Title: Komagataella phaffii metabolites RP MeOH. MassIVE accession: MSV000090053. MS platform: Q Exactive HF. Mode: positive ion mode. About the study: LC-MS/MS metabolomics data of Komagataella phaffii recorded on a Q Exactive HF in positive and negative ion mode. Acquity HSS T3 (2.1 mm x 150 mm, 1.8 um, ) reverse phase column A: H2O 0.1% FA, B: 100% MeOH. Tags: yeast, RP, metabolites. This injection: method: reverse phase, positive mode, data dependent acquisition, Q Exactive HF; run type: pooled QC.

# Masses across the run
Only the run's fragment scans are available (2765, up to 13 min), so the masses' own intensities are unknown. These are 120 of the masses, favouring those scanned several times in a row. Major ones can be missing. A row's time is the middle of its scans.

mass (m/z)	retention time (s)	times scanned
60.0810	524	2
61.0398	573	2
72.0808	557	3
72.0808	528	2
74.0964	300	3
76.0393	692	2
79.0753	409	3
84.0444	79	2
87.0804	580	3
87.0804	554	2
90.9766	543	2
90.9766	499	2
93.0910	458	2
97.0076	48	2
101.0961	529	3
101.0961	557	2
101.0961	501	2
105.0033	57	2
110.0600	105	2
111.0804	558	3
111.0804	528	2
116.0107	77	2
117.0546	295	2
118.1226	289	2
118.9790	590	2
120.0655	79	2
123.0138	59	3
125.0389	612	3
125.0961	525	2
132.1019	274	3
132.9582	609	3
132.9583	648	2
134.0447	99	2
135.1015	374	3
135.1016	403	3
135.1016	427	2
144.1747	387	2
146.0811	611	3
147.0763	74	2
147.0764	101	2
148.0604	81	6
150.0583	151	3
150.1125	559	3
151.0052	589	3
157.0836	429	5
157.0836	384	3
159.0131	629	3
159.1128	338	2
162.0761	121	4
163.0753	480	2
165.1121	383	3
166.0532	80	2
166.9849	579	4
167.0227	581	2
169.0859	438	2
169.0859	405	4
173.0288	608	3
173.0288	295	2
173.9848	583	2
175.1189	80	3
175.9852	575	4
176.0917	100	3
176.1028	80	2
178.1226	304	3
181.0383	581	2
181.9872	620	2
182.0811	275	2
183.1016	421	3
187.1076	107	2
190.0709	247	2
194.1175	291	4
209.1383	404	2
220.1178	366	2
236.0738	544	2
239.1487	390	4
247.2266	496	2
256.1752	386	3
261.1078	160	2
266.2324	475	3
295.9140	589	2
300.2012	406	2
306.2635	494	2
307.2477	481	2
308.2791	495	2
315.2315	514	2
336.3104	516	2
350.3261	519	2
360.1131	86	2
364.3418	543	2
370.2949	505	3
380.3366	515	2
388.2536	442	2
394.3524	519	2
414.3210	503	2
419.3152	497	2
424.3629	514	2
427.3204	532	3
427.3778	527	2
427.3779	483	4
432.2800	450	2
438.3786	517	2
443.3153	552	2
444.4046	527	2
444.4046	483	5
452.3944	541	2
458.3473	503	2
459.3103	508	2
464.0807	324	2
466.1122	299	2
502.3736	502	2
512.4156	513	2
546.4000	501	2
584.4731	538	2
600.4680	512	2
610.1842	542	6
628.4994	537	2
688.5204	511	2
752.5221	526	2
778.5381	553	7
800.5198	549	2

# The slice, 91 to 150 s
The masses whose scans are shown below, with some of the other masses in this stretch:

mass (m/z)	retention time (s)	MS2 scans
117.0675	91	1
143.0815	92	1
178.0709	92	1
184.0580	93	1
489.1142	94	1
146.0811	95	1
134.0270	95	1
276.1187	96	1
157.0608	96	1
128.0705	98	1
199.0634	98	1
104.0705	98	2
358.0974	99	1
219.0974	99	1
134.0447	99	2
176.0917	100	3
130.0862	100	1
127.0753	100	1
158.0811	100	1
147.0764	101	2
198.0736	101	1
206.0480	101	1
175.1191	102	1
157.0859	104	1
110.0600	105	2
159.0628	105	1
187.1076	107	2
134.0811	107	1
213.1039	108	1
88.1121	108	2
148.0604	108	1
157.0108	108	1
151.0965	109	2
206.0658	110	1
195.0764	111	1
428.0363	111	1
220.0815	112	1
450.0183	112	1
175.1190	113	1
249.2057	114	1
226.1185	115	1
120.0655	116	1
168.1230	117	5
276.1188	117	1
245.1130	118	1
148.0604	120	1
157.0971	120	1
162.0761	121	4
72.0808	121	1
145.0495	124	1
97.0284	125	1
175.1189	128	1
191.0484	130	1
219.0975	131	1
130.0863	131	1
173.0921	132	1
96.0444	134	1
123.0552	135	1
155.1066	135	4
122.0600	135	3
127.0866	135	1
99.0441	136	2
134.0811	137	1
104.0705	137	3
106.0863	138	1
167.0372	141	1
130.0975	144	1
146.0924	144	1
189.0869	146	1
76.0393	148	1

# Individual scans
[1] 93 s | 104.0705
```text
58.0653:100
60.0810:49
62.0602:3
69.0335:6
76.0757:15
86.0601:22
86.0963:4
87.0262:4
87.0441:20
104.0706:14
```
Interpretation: C4H10NO2+; most likely C4H9NO2 as [M+H]+. No structure assigned.
Peak formulas, by exact mass:
  104.0706 precursor
  87.0441 C4H7O2+ (loss of NH3)
  86.0601 C4H8NO+ (loss of H2O)
  76.0757 C3H10NO+ (loss of CO)
  69.0335 C4H5O+ (loss of H2O + NH3)
  60.0810 C3H10N+ (loss of CO2)
  58.0653 C3H8N+ (loss of CH2O2)

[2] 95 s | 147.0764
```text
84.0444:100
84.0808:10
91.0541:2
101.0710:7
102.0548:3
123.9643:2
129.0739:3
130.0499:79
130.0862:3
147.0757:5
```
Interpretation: Glutamine, C5H10N2O3, [M+H]+, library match (level 2). SMILES NC(=O)CCC(N)C(=O)O Regioisomers cannot be ruled out by MS2.
Peak formulas, by exact mass:
  147.0757 precursor
  130.0499 C5H8NO3+ (loss of NH3)
  102.0548 C4H8NO2+ (loss of CH3NO)
  101.0710 C4H9N2O+ (loss of CH2O2)
  84.0444 C4H6NO+ (loss of CH5NO2)

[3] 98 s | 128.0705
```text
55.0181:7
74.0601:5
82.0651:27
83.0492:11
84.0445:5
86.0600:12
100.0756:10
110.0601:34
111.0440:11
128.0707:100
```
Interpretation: Composition C6H10NO2+; not identified further.
Peak formulas, by exact mass:
  128.0707 precursor
  111.0440 C6H7O2+ (loss of NH3)
  110.0601 C6H8NO+ (loss of H2O)
  100.0756 C5H10NO+ (loss of CO)
  86.0600 C4H8NO+ (loss of C2H2O)
  84.0445 C4H6NO+ (loss of C2H4O)
  83.0492 C5H7O+ (loss of CH3NO)
  82.0651 C5H8N+ (loss of CH2O2)
  74.0601 C3H8NO+ (loss of C3H2O)
  55.0181 C3H3O+ (loss of C3H7NO)

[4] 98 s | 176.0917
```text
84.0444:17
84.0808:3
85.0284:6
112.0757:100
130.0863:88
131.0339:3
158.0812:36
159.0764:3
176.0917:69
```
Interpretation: [M+H]+ of C7H13NO4; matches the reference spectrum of CCNC(CCC(=O)O)C(=O)O. A positional isomer or stereoisomer could give the same spectrum.
Peak formulas, by exact mass:
  176.0917 precursor
  158.0812 C7H12NO3+ (loss of H2O)
  131.0339 C5H7O4+ (loss of C2H7N)
  130.0863 C6H12NO2+ (loss of CH2O2)
  112.0757 C6H10NO+ (loss of CH2O2 + H2O)
  85.0284 C4H5O2+ (loss of C3H9NO2)
  84.0808 C5H10N+ (loss of C2H4O4)
  84.0444 C4H6NO+ (loss of C3H8O3)

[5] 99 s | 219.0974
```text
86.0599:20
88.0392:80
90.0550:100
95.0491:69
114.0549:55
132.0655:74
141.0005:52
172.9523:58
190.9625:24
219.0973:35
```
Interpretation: C8H15N2O5+; most likely C8H14N2O5 as [M+H]+. No structure assigned. Class: Carboxylic acids and derivatives.
Peak formulas, by exact mass:
  219.0973 precursor
  132.0655 C5H10NO3+ (loss of C3H5NO2)
  114.0549 C5H8NO2+
  95.0491 C6H7O+
  90.0550 C3H8NO2+
  88.0392 C3H6NO2+
  86.0599 C4H8NO+

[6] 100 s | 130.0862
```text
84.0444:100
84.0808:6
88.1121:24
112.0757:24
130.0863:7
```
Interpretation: Composition C6H12NO2+; not identified further.
Peak formulas, by exact mass:
  130.0863 precursor
  112.0757 C6H10NO+ (loss of H2O)
  84.0808 C5H10N+ (loss of CH2O2)
  84.0444 C4H6NO+ (loss of C2H6O)

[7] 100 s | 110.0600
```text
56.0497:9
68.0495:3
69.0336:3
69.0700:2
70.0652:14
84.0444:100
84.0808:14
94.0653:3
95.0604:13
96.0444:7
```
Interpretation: Composition C6H8NO+; not identified further.
Peak formulas, by exact mass:
  96.0444 C5H6NO+ (loss of CH2)
  84.0444 C4H6NO+ (loss of C2H2)
  56.0497 C3H6N+ (loss of C3H2O)

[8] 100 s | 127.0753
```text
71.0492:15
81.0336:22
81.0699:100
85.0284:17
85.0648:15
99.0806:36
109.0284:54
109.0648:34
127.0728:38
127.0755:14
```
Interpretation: Composition C7H11O2+; not identified further.
Peak formulas, by exact mass:
  127.0755 precursor
  109.0648 C7H9O+ (loss of H2O)
  99.0806 C6H11O+ (loss of CO)
  85.0648 C5H9O+ (loss of C2H2O)
  85.0284 C4H5O2+ (loss of C3H6)
  81.0699 C6H9+ (loss of CH2O2)
  81.0336 C5H5O+ (loss of C2H6O)
  71.0492 C4H7O+ (loss of C3H4O)

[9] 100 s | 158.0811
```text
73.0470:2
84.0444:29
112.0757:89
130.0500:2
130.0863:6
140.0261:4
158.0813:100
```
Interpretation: Appears at about the same time as scan 4, and the two masses fit one molecule, C7H13NO4, as [M+H]+ there and [M+H-H2O]+ here. That would make the ion C7H12NO3+.
Peak formulas, by exact mass:
  158.0813 precursor
  130.0863 C6H12NO2+ (loss of CO)
  112.0757 C6H10NO+ (loss of CH2O2)
  84.0444 C4H6NO+ (loss of C3H6O2)

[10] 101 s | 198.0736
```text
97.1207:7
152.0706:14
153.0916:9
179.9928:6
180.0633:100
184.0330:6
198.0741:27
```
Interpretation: Appears at about the same time as scan 4, and the two masses fit one molecule, C7H13NO4, as [M+H]+ there and [M+Na]+ here. So this ion is probably C7H13NNaO4+.
Peak formulas, by exact mass:
  198.0741 precursor
  180.0633 C7H11NNaO3+ (loss of H2O)

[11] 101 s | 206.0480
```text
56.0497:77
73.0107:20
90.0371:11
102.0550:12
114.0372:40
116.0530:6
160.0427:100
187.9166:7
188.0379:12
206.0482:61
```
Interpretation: C7H12NO4S+; most likely C7H11NO4S as [M+H]+. No structure assigned.
Structure candidates for C7H11NO4S [M+H]+, most likely first:
  CC1(C(=O)O)NC(C(=O)O)CCS1 (in silico) (0.16)
  1,4-thiazepane-3,5-dicarboxylic acid, O=C(O)C1CCSCC(C(=O)O)N1 (0.16)
  2-ethyl-1,3-thiazolidine-2,4-dicarboxylic acid, CCC1(C(=O)O)NC(C(=O)O)CS1 (0.04)
  something else (0.64)
Peak formulas, by exact mass:
  206.0482 precursor
  188.0379 C7H10NO3S+ (loss of H2O)
  160.0427 C6H10NO2S+ (loss of CH2O2)
  116.0530 C5H10NS+ (loss of C2H2O4)
  114.0372 C5H8NS+ (loss of C2H4O4)
  102.0550 C4H8NO2+
  90.0371 C3H8NS+
  73.0107 C3H5S+
  56.0497 C3H6N+

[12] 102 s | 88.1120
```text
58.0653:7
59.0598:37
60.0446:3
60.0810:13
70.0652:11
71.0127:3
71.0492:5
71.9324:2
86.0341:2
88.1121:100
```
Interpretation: C5H14N+; most likely C5H13N as [M+H]+. No structure assigned.

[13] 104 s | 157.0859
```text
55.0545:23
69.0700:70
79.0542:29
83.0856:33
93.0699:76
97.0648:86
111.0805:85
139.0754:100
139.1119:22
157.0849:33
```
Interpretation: Composition C8H13O3+; not identified further.
Peak formulas, by exact mass:
  157.0849 precursor
  139.0754 C8H11O2+ (loss of H2O)
  111.0805 C7H11O+ (loss of CH2O2)
  97.0648 C6H9O+ (loss of C2H4O2)
  93.0699 C7H9+ (loss of CH2O2 + H2O)
  83.0856 C6H11+ (loss of C2H2O3)
  79.0542 C6H7+ (loss of C2H6O3)
  69.0700 C5H9+ (loss of C3H4O3)
  55.0545 C4H7+

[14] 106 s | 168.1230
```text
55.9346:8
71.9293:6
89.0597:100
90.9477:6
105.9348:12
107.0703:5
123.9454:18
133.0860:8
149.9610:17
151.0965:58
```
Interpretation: C6H18NO4+; most likely C6H14O4 as [M+NH4]+. No structure assigned. Class: Organooxygen compounds.
Structure candidates for C6H14O4 [M+NH4]+, most likely first:
  Triethylene glycol, OCCOCCOCCO (0.50)
  something else (0.50)
Peak formulas, by exact mass:
  151.0965 C6H15O4+ (loss of NH3)
  133.0860 C6H13O3+ (loss of H2O + NH3)
  107.0703 C4H11O3+ (loss of C2H7NO)
  89.0597 C4H9O2+

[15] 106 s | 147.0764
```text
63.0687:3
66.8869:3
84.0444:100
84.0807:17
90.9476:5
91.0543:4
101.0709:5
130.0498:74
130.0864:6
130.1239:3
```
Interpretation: Neutral formula C5H10N2O3 ([M+H]+); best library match Glutamine, SMILES NC(=O)CCC(N)C(=O)O.
Peak formulas, by exact mass:
  130.0498 C5H8NO3+ (loss of NH3)
  101.0709 C4H9N2O+ (loss of CH2O2)
  84.0444 C4H6NO+ (loss of CH5NO2)

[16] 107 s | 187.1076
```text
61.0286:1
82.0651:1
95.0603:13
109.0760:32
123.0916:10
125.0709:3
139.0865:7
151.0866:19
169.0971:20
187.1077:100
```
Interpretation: C8H15N2O3+; most likely C8H14N2O3 as [M+H]+. No structure assigned. Class: Azoles.
Peak formulas, by exact mass:
  187.1077 precursor
  169.0971 C8H13N2O2+ (loss of H2O)
  151.0866 C8H11N2O+ (loss of 2 H2O)
  139.0865 C7H11N2O+ (loss of CH4O2)
  125.0709 C6H9N2O+ (loss of C2H6O2)
  123.0916 C7H11N2+ (loss of CH2O2 + H2O)
  109.0760 C6H9N2+ (loss of C2H6O3)
  95.0603 C5H7N2+ (loss of C3H8O3)
  82.0651 C5H8N+
  61.0286 C2H5O2+

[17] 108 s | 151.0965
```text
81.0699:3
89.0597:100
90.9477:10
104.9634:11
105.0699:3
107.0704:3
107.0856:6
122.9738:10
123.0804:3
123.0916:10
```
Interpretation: C6H15O4+; most likely C6H14O4 as [M+H]+. No structure assigned. Class: Organooxygen compounds.
Structure candidates for C6H14O4 [M+H]+, most likely first:
  Triethylene glycol, OCCOCCOCCO (0.63)
  something else (0.37)
Peak formulas, by exact mass:
  89.0597 C4H9O2+ (loss of C2H6O2)

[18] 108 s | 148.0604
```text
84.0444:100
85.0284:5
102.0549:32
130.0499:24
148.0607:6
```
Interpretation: Level 2: glutamic acid | C5H9NO4 | [M+H]+ | NC(CCC(=O)O)C(=O)O No standard was run, so an isomer is possible. Class: Organic acids and derivatives > Carboxylic acids and derivatives.
Peak formulas, by exact mass:
  148.0607 precursor
  130.0499 C5H8NO3+ (loss of H2O)
  102.0549 C4H8NO2+ (loss of CH2O2)
  85.0284 C4H5O2+ (loss of CH5NO2)
  84.0444 C4H6NO+ (loss of CH2O2 + H2O)

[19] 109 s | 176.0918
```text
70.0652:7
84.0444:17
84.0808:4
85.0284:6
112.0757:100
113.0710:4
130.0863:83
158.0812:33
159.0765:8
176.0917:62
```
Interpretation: [M+H]+ of C7H13NO4; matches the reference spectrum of CCNC(CCC(=O)O)C(=O)O.
Peak formulas, by exact mass:
  176.0917 precursor
  158.0812 C7H12NO3+ (loss of H2O)
  130.0863 C6H12NO2+ (loss of CH2O2)
  112.0757 C6H10NO+ (loss of CH2O2 + H2O)
  85.0284 C4H5O2+ (loss of C3H9NO2)
  84.0808 C5H10N+ (loss of C2H4O4)
  84.0444 C4H6NO+ (loss of C3H8O3)

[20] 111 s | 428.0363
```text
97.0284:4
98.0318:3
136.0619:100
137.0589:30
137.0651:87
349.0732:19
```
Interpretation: Likely Adenosine 3',5'-diphosphate, Nc1ncnc2c1ncn2C1OC(COP(=O)(O)O)C(OP(=O)(O)O)C1O or a close isomer (C10H15N5O10P2, [M+H]+). Class: Purine nucleotides.
Peak formulas, by exact mass:
  136.0619 C5H6N5+
  97.0284 C5H5O2+

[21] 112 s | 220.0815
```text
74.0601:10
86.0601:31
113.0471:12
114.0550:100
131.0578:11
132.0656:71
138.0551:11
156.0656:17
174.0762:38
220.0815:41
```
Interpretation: Level 3: related to the [M+H]+ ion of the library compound, CC(=O)OC(C)C(NC(C)C(=O)O)C(=O)O, with -CH2 (-14.0157 Da). So [M+H]+ of C8H13NO6. Treat the relationship as a lead only.
Peak formulas, by exact mass:
  220.0815 precursor
  174.0762 C7H12NO4+ (loss of CH2O2)
  156.0656 C7H10NO3+ (loss of CH2O2 + H2O)
  132.0656 C5H10NO3+ (loss of C3H4O3)
  114.0550 C5H8NO2+
  86.0601 C4H8NO+

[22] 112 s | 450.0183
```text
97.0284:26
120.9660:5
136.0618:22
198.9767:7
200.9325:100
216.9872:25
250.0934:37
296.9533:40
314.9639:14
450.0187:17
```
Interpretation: Elutes with scan 20, and the two masses fit one molecule, C10H15N5O10P2, as [M+H]+ there and [M+Na]+ here. Going by this scan only: Level 2: Adenosine 5'-diphosphate | C10H15N5O10P2 | [M+Na]+ | Nc1ncnc2c1ncn2C1OC(COP(=O)(O)OP(=O)(O)O)C(O)C1O Regioisomers cannot be ruled out by MS2.
Peak formulas, by exact mass:
  450.0187 precursor
  216.9872 C5H7NaO6P+
  198.9767 C5H5NaO5P+
  136.0618 C5H6N5+ protonated adenine
  97.0284 C5H5O2+

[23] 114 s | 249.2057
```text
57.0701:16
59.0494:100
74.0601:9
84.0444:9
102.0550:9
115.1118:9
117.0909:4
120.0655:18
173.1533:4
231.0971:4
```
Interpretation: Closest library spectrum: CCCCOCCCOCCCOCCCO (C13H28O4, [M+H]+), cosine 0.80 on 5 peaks; too weak to name it. Formula candidates: C13H29O4+, score 0.67. The first would be C13H28O4 as [M+H]+. If C13H29O4+: peaks explained: 173.1533 C10H21O2+, 117.0909 C6H13O2+, 115.1118 C7H15O+, 59.0494 C3H7O+, 57.0701 C4H9+.

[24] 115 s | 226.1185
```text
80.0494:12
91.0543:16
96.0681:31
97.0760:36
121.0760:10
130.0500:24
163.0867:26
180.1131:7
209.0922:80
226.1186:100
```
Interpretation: Tentative composition C10H16N3O3+.
Peak formulas, by exact mass:
  226.1186 precursor
  209.0922 C10H13N2O3+ (loss of NH3)
  180.1131 C9H14N3O+ (loss of CH2O2)
  163.0867 C9H11N2O+ (loss of CH5NO2)
  130.0500 C5H8NO3+ (loss of C5H8N2)
  121.0760 C7H9N2+
  97.0760 C5H9N2+
  91.0543 C7H7+
  80.0494 C5H6N+

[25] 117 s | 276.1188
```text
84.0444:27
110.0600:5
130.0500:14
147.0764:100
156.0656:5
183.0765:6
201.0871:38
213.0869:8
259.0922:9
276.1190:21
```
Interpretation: Composition C10H18N3O6+; not identified further. Class: Carboxylic acids and derivatives.
Peak formulas, by exact mass:
  276.1190 precursor
  259.0922 C10H15N2O6+ (loss of NH3)
  213.0869 C9H13N2O4+ (loss of CH5NO2)
  201.0871 C8H13N2O4+ (loss of C2H5NO2)
  183.0765 C8H11N2O3+ (loss of C2H7NO3)
  156.0656 C7H10NO3+
  147.0764 C5H11N2O3+
  130.0500 C5H8NO3+
  110.0600 C6H8NO+
  84.0444 C4H6NO+

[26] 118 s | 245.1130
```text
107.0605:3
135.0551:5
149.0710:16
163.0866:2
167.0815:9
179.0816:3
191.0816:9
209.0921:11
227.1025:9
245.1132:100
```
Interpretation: C10H17N2O5+; most likely C10H16N2O5 as [M+H]+. No structure assigned. Class: Diazines.
Structure candidates for C10H16N2O5 [M+H]+, most likely first:
  CC(=O)c1nc(C(O)C(O)C(O)CO)c(C)[nH]1 (0.05)
  1-[6-(2,3-dihydroxypropyl)pyrazin-2-yl]propane-1,2,3-triol, OCC(O)Cc1cncc(C(O)C(O)CO)n1 (0.05)
  OCC(O)Cc1cnc(C(O)C(O)CO)cn1 (0.04)
  OCC(O)C(O)C(O)C(O)Cc1cnccn1 (in silico) (0.04)
  something else (0.82)
Peak formulas, by exact mass:
  245.1132 precursor
  227.1025 C10H15N2O4+ (loss of H2O)
  209.0921 C10H13N2O3+ (loss of 2 H2O)
  191.0816 C10H11N2O2+ (loss of 3 H2O)
  179.0816 C9H11N2O2+
  167.0815 C8H11N2O2+ (loss of C2H6O3)
  163.0866 C9H11N2O+
  149.0710 C8H9N2O+
  135.0551 C7H7N2O+
  107.0605 C6H7N2+

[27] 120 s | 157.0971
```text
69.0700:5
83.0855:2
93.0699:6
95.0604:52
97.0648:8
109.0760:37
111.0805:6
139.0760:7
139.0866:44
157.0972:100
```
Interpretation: C7H13N2O2+; most likely C7H12N2O2 as [M+H]+. No structure assigned.
Structure candidates for C7H12N2O2 [M+H]+, most likely first:
  Cn1cncc1CC(O)CO (in silico) (0.12)
  Cc1[nH]cnc1CC(O)CO (in silico) (0.03)
  Cn1cnc(CC(O)CO)c1 (in silico) (0.03)
  something else (0.82)
Peak formulas, by exact mass:
  157.0972 precursor
  139.0866 C7H11N2O+ (loss of H2O)
  109.0760 C6H9N2+ (loss of CH4O2)
  97.0648 C6H9O+ (loss of CH4N2O)
  95.0604 C5H7N2+ (loss of C2H6O2)
  83.0855 C6H11+ (loss of CH2N2O2)
  69.0700 C5H9+ (loss of C2H4N2O2)

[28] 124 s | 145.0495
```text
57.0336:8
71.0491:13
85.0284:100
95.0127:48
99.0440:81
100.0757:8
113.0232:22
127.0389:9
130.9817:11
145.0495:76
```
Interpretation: Composition C6H9O4+; not identified further.
Peak formulas, by exact mass:
  145.0495 precursor
  127.0389 C6H7O3+ (loss of H2O)
  113.0232 C5H5O3+ (loss of CH4O)
  99.0440 C5H7O2+ (loss of CH2O2)
  95.0127 C5H3O2+
  85.0284 C4H5O2+ (loss of C2H4O2)
  71.0491 C4H7O+ (loss of C2H2O3)
  57.0336 C3H5O+ (loss of C3H4O3)

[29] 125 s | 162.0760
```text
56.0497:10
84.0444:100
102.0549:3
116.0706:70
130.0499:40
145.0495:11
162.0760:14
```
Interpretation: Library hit: Glutamic acid gamma methyl ester; C6H11NO4; [M+H]+; COC(=O)CCC(N)C(=O)O. Isomers are not excluded.
Peak formulas, by exact mass:
  162.0760 precursor
  145.0495 C6H9O4+ (loss of NH3)
  130.0499 C5H8NO3+ (loss of CH4O)
  116.0706 C5H10NO2+ (loss of CH2O2)
  102.0549 C4H8NO2+ (loss of C2H4O2)
  84.0444 C4H6NO+ (loss of C2H6O3)
  56.0497 C3H6N+

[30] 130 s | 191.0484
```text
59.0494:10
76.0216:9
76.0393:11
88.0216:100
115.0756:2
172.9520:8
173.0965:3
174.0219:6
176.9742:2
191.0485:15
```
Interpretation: C6H11N2O3S+; most likely C6H10N2O3S as [M+H]+. No structure assigned. Class: Carboxylic acids and derivatives.
Structure candidates for C6H10N2O3S [M+H]+, most likely first:
  2-[[(4R)-1,3-thiazolidine-4-carbonyl]amino]acetic acid, O=C(O)CNC(=O)C1CSCN1 (in silico) (0.19)
  something else (0.81)
Peak formulas, by exact mass:
  191.0485 precursor
  174.0219 C6H8NO3S+ (loss of NH3)
  88.0216 C3H6NS+
  76.0393 C2H6NO2+
  76.0216 C2H6NS+
  59.0494 C3H7O+

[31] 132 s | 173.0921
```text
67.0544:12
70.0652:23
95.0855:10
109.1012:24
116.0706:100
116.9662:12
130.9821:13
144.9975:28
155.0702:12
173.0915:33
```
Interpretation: Tentatively Glycyl-L-proline, NCC(=O)N1CCCC1C(=O)O or a related isomer (C7H12N2O3, [M+H]+). Class: Carboxylic acids and derivatives.
Peak formulas, by exact mass:
  173.0915 precursor
  116.0706 C5H10NO2+ (loss of C2H3NO)
  70.0652 C4H8N+
  67.0544 C5H7+

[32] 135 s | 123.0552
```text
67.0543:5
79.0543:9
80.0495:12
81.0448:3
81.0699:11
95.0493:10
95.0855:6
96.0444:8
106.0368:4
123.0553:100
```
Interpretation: C6H7N2O+; most likely C6H6N2O as [M+H]+. No structure assigned.

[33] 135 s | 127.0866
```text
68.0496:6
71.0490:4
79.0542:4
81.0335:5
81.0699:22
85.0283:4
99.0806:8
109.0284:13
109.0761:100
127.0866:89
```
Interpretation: C6H11N2O+; most likely C6H10N2O as [M+H]+. No structure assigned.
Peak formulas, by exact mass:
  127.0866 precursor
  109.0761 C6H9N2+ (loss of H2O)
  81.0335 C5H5O+ (loss of CH6N2)
  68.0496 C4H6N+ (loss of C2H5NO)

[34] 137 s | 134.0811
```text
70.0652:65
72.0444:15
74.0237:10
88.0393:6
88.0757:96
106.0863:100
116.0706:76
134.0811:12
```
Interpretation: [M+H]+ of N,N-Bis(2-hydroxyethyl)formamide (C5H11NO3); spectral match. O=CN(CCO)CCO.
Peak formulas, by exact mass:
  134.0811 precursor
  116.0706 C5H10NO2+ (loss of H2O)
  106.0863 C4H12NO2+ (loss of CO)
  88.0757 C4H10NO+ (loss of CH2O2)
  72.0444 C3H6NO+ (loss of C2H6O2)
  70.0652 C4H8N+ (loss of CH2O2 + H2O)

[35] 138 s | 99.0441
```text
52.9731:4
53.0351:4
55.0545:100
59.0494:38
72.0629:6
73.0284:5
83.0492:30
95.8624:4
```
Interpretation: Composition C5H7O2+; not identified further.
Peak formulas, by exact mass:
  73.0284 C3H5O2+ (loss of C2H2)
  55.0545 C4H7+ (loss of CO2)

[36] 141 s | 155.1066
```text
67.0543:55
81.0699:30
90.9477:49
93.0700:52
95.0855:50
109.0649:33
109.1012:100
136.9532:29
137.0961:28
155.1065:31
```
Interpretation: Composition C9H15O2+; not identified further.
Peak formulas, by exact mass:
  155.1065 precursor
  137.0961 C9H13O+ (loss of H2O)
  109.1012 C8H13+ (loss of CH2O2)
  109.0649 C7H9O+ (loss of C2H6O)
  95.0855 C7H11+ (loss of C2H4O2)
  93.0700 C7H9+ (loss of C2H6O2)
  81.0699 C6H9+ (loss of C3H6O2)
  67.0543 C5H7+ (loss of C4H8O2)

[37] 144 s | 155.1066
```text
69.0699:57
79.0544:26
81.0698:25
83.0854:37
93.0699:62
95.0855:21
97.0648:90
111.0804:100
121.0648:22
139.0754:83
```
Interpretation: Composition C9H15O2+; not identified further.
Peak formulas, by exact mass:
  139.0754 C8H11O2+ (loss of CH4)
  121.0648 C8H9O+
  111.0804 C7H11O+ (loss of C2H4O)
  97.0648 C6H9O+ (loss of C3H6O)
  95.0855 C7H11+ (loss of C2H4O2)
  93.0699 C7H9+ (loss of C2H6O2)
  83.0854 C6H11+ (loss of C3H4O2)
  81.0698 C6H9+ (loss of C3H6O2)
  79.0544 C6H7+ (loss of C3H8O2)
  69.0699 C5H9+ (loss of C4H6O2)

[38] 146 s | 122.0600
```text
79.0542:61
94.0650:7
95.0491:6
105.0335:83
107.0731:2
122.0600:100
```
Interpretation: Composition C7H8NO+; not identified further. Class: Benzene and substituted derivatives.
Peak formulas, by exact mass:
  122.0600 precursor
  105.0335 C7H5O+ (loss of NH3)
  95.0491 C6H7O+ (loss of HCN)
  94.0650 C6H8N+ (loss of CO)
  79.0542 C6H7+ (loss of HNCO)

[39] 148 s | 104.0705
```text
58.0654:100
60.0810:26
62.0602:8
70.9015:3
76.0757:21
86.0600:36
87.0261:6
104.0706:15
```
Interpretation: Composition C4H10NO2+; not identified further.
Peak formulas, by exact mass:
  104.0706 precursor
  86.0600 C4H8NO+ (loss of H2O)
  76.0757 C3H10NO+ (loss of CO)
  62.0602 C2H8NO+ (loss of C2H2O)
  60.0810 C3H10N+ (loss of CO2)
  58.0654 C3H8N+ (loss of CH2O2)

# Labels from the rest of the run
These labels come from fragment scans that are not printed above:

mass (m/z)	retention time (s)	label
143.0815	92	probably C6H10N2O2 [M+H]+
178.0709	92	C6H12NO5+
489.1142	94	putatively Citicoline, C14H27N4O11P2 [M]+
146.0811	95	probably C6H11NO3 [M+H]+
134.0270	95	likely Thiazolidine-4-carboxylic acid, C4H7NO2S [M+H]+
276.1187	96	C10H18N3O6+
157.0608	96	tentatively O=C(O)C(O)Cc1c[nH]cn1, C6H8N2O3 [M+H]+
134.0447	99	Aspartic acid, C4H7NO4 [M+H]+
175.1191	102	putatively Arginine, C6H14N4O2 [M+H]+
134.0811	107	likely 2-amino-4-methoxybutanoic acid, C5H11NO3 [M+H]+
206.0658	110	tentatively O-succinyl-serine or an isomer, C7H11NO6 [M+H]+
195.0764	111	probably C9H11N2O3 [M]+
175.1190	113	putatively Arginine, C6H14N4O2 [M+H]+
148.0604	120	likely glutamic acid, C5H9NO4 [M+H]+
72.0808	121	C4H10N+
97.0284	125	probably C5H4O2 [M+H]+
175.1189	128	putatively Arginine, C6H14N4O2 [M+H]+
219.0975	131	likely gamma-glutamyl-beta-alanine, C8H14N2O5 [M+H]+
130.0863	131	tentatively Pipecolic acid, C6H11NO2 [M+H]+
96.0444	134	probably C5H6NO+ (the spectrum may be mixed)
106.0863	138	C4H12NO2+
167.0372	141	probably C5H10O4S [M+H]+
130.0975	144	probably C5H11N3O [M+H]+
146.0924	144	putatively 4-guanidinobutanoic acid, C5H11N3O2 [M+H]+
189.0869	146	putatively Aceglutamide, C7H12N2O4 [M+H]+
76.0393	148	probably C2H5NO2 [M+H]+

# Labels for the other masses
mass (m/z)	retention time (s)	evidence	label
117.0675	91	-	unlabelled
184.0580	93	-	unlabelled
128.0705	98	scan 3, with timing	probably [M+H-H2O]+ of the molecule that gives 146.0811 (C6H11NO3)
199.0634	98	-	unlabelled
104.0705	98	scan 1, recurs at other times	probably C4H9NO2 [M+H]+ (perhaps background, or a peak's tail)
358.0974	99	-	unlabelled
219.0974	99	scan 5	probably C8H14N2O5 [M+H]+
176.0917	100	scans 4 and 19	putatively CCNC(CCC(=O)O)C(=O)O, C7H13NO4 [M+H]+
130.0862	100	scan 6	C6H12NO2+
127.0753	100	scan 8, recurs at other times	C7H11O2+ (perhaps background, or a peak's tail)
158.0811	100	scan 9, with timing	probably [M+H-H2O]+ of the molecule that gives 176.0917 (putatively CCNC(CCC(=O)O)C(=O)O)
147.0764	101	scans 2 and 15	putatively Glutamine, C5H10N2O3 [M+H]+
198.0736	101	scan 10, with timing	probably [M+Na]+ of the molecule that gives 176.0917 (putatively CCNC(CCC(=O)O)C(=O)O)
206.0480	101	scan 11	probably C7H11NO4S [M+H]+
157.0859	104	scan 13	C8H13O3+
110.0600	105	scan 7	C6H8NO+
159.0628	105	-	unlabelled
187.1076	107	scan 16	probably C8H14N2O3 [M+H]+
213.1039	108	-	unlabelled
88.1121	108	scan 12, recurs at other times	probably C5H13N [M+H]+ (perhaps background, or a peak's tail)
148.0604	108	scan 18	putatively glutamic acid, C5H9NO4 [M+H]+
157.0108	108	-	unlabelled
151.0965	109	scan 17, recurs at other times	probably C6H14O4 [M+H]+ (perhaps background, or a peak's tail)
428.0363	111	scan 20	likely Adenosine 3',5'-diphosphate or an isomer, C10H15N5O10P2 [M+H]+
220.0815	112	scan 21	probably C8H13NO6 [M+H]+
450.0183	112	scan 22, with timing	putatively Adenosine 5'-diphosphate, C10H15N5O10P2 [M+Na]+, though it may just be [M+Na]+ of the molecule that gives 428.0363 (likely Adenosine 3',5'-diphosphate or an isomer)
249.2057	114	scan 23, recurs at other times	unlabelled (perhaps background, or a peak's tail)
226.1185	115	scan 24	tentatively C10H16N3O3+
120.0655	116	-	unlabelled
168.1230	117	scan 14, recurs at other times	probably C6H14O4 [M+NH4]+ (perhaps background, or a peak's tail)
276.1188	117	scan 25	C10H18N3O6+
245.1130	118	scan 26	probably C10H16N2O5 [M+H]+
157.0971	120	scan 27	probably C7H12N2O2 [M+H]+
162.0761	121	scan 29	putatively Glutamic acid gamma methyl ester, C6H11NO4 [M+H]+
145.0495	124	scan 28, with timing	probably [M+H-NH3]+ of the molecule that gives 162.0761 (putatively Glutamic acid gamma methyl ester)
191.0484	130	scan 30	probably C6H10N2O3S [M+H]+
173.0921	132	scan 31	tentatively Glycyl-L-proline or an isomer, C7H12N2O3 [M+H]+
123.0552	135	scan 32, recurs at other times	probably C6H6N2O [M+H]+ (perhaps background, or a peak's tail)
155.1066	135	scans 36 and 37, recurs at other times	C9H15O2+ (perhaps background, or a peak's tail)
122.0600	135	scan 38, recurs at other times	C7H8NO+ (perhaps background, or a peak's tail)
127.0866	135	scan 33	probably C6H10N2O [M+H]+
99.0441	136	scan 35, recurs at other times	C5H7O2+ (perhaps background, or a peak's tail)
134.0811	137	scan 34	putatively N,N-Bis(2-hydroxyethyl)formamide, C5H11NO3 [M+H]+, usually a lab contaminant
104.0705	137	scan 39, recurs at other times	C4H10NO2+ (perhaps background, or a peak's tail)

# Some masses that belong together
- At 95 s, 2 masses probably come from one molecule, C6H11NO3: 146.0811 [M+H]+ and 128.0705 [M+H-H2O]+.
- At 100 s, 3 masses probably come from one molecule, putatively CCNC(CCC(=O)O)C(=O)O (C7H13NO4): 176.0917 [M+H]+, 198.0736 [M+Na]+ and 158.0811 [M+H-H2O]+.
- At 121 s, 2 masses probably come from one molecule, putatively Glutamic acid gamma methyl ester (C6H11NO4): 162.0761 [M+H]+ and 145.0495 [M+H-NH3]+.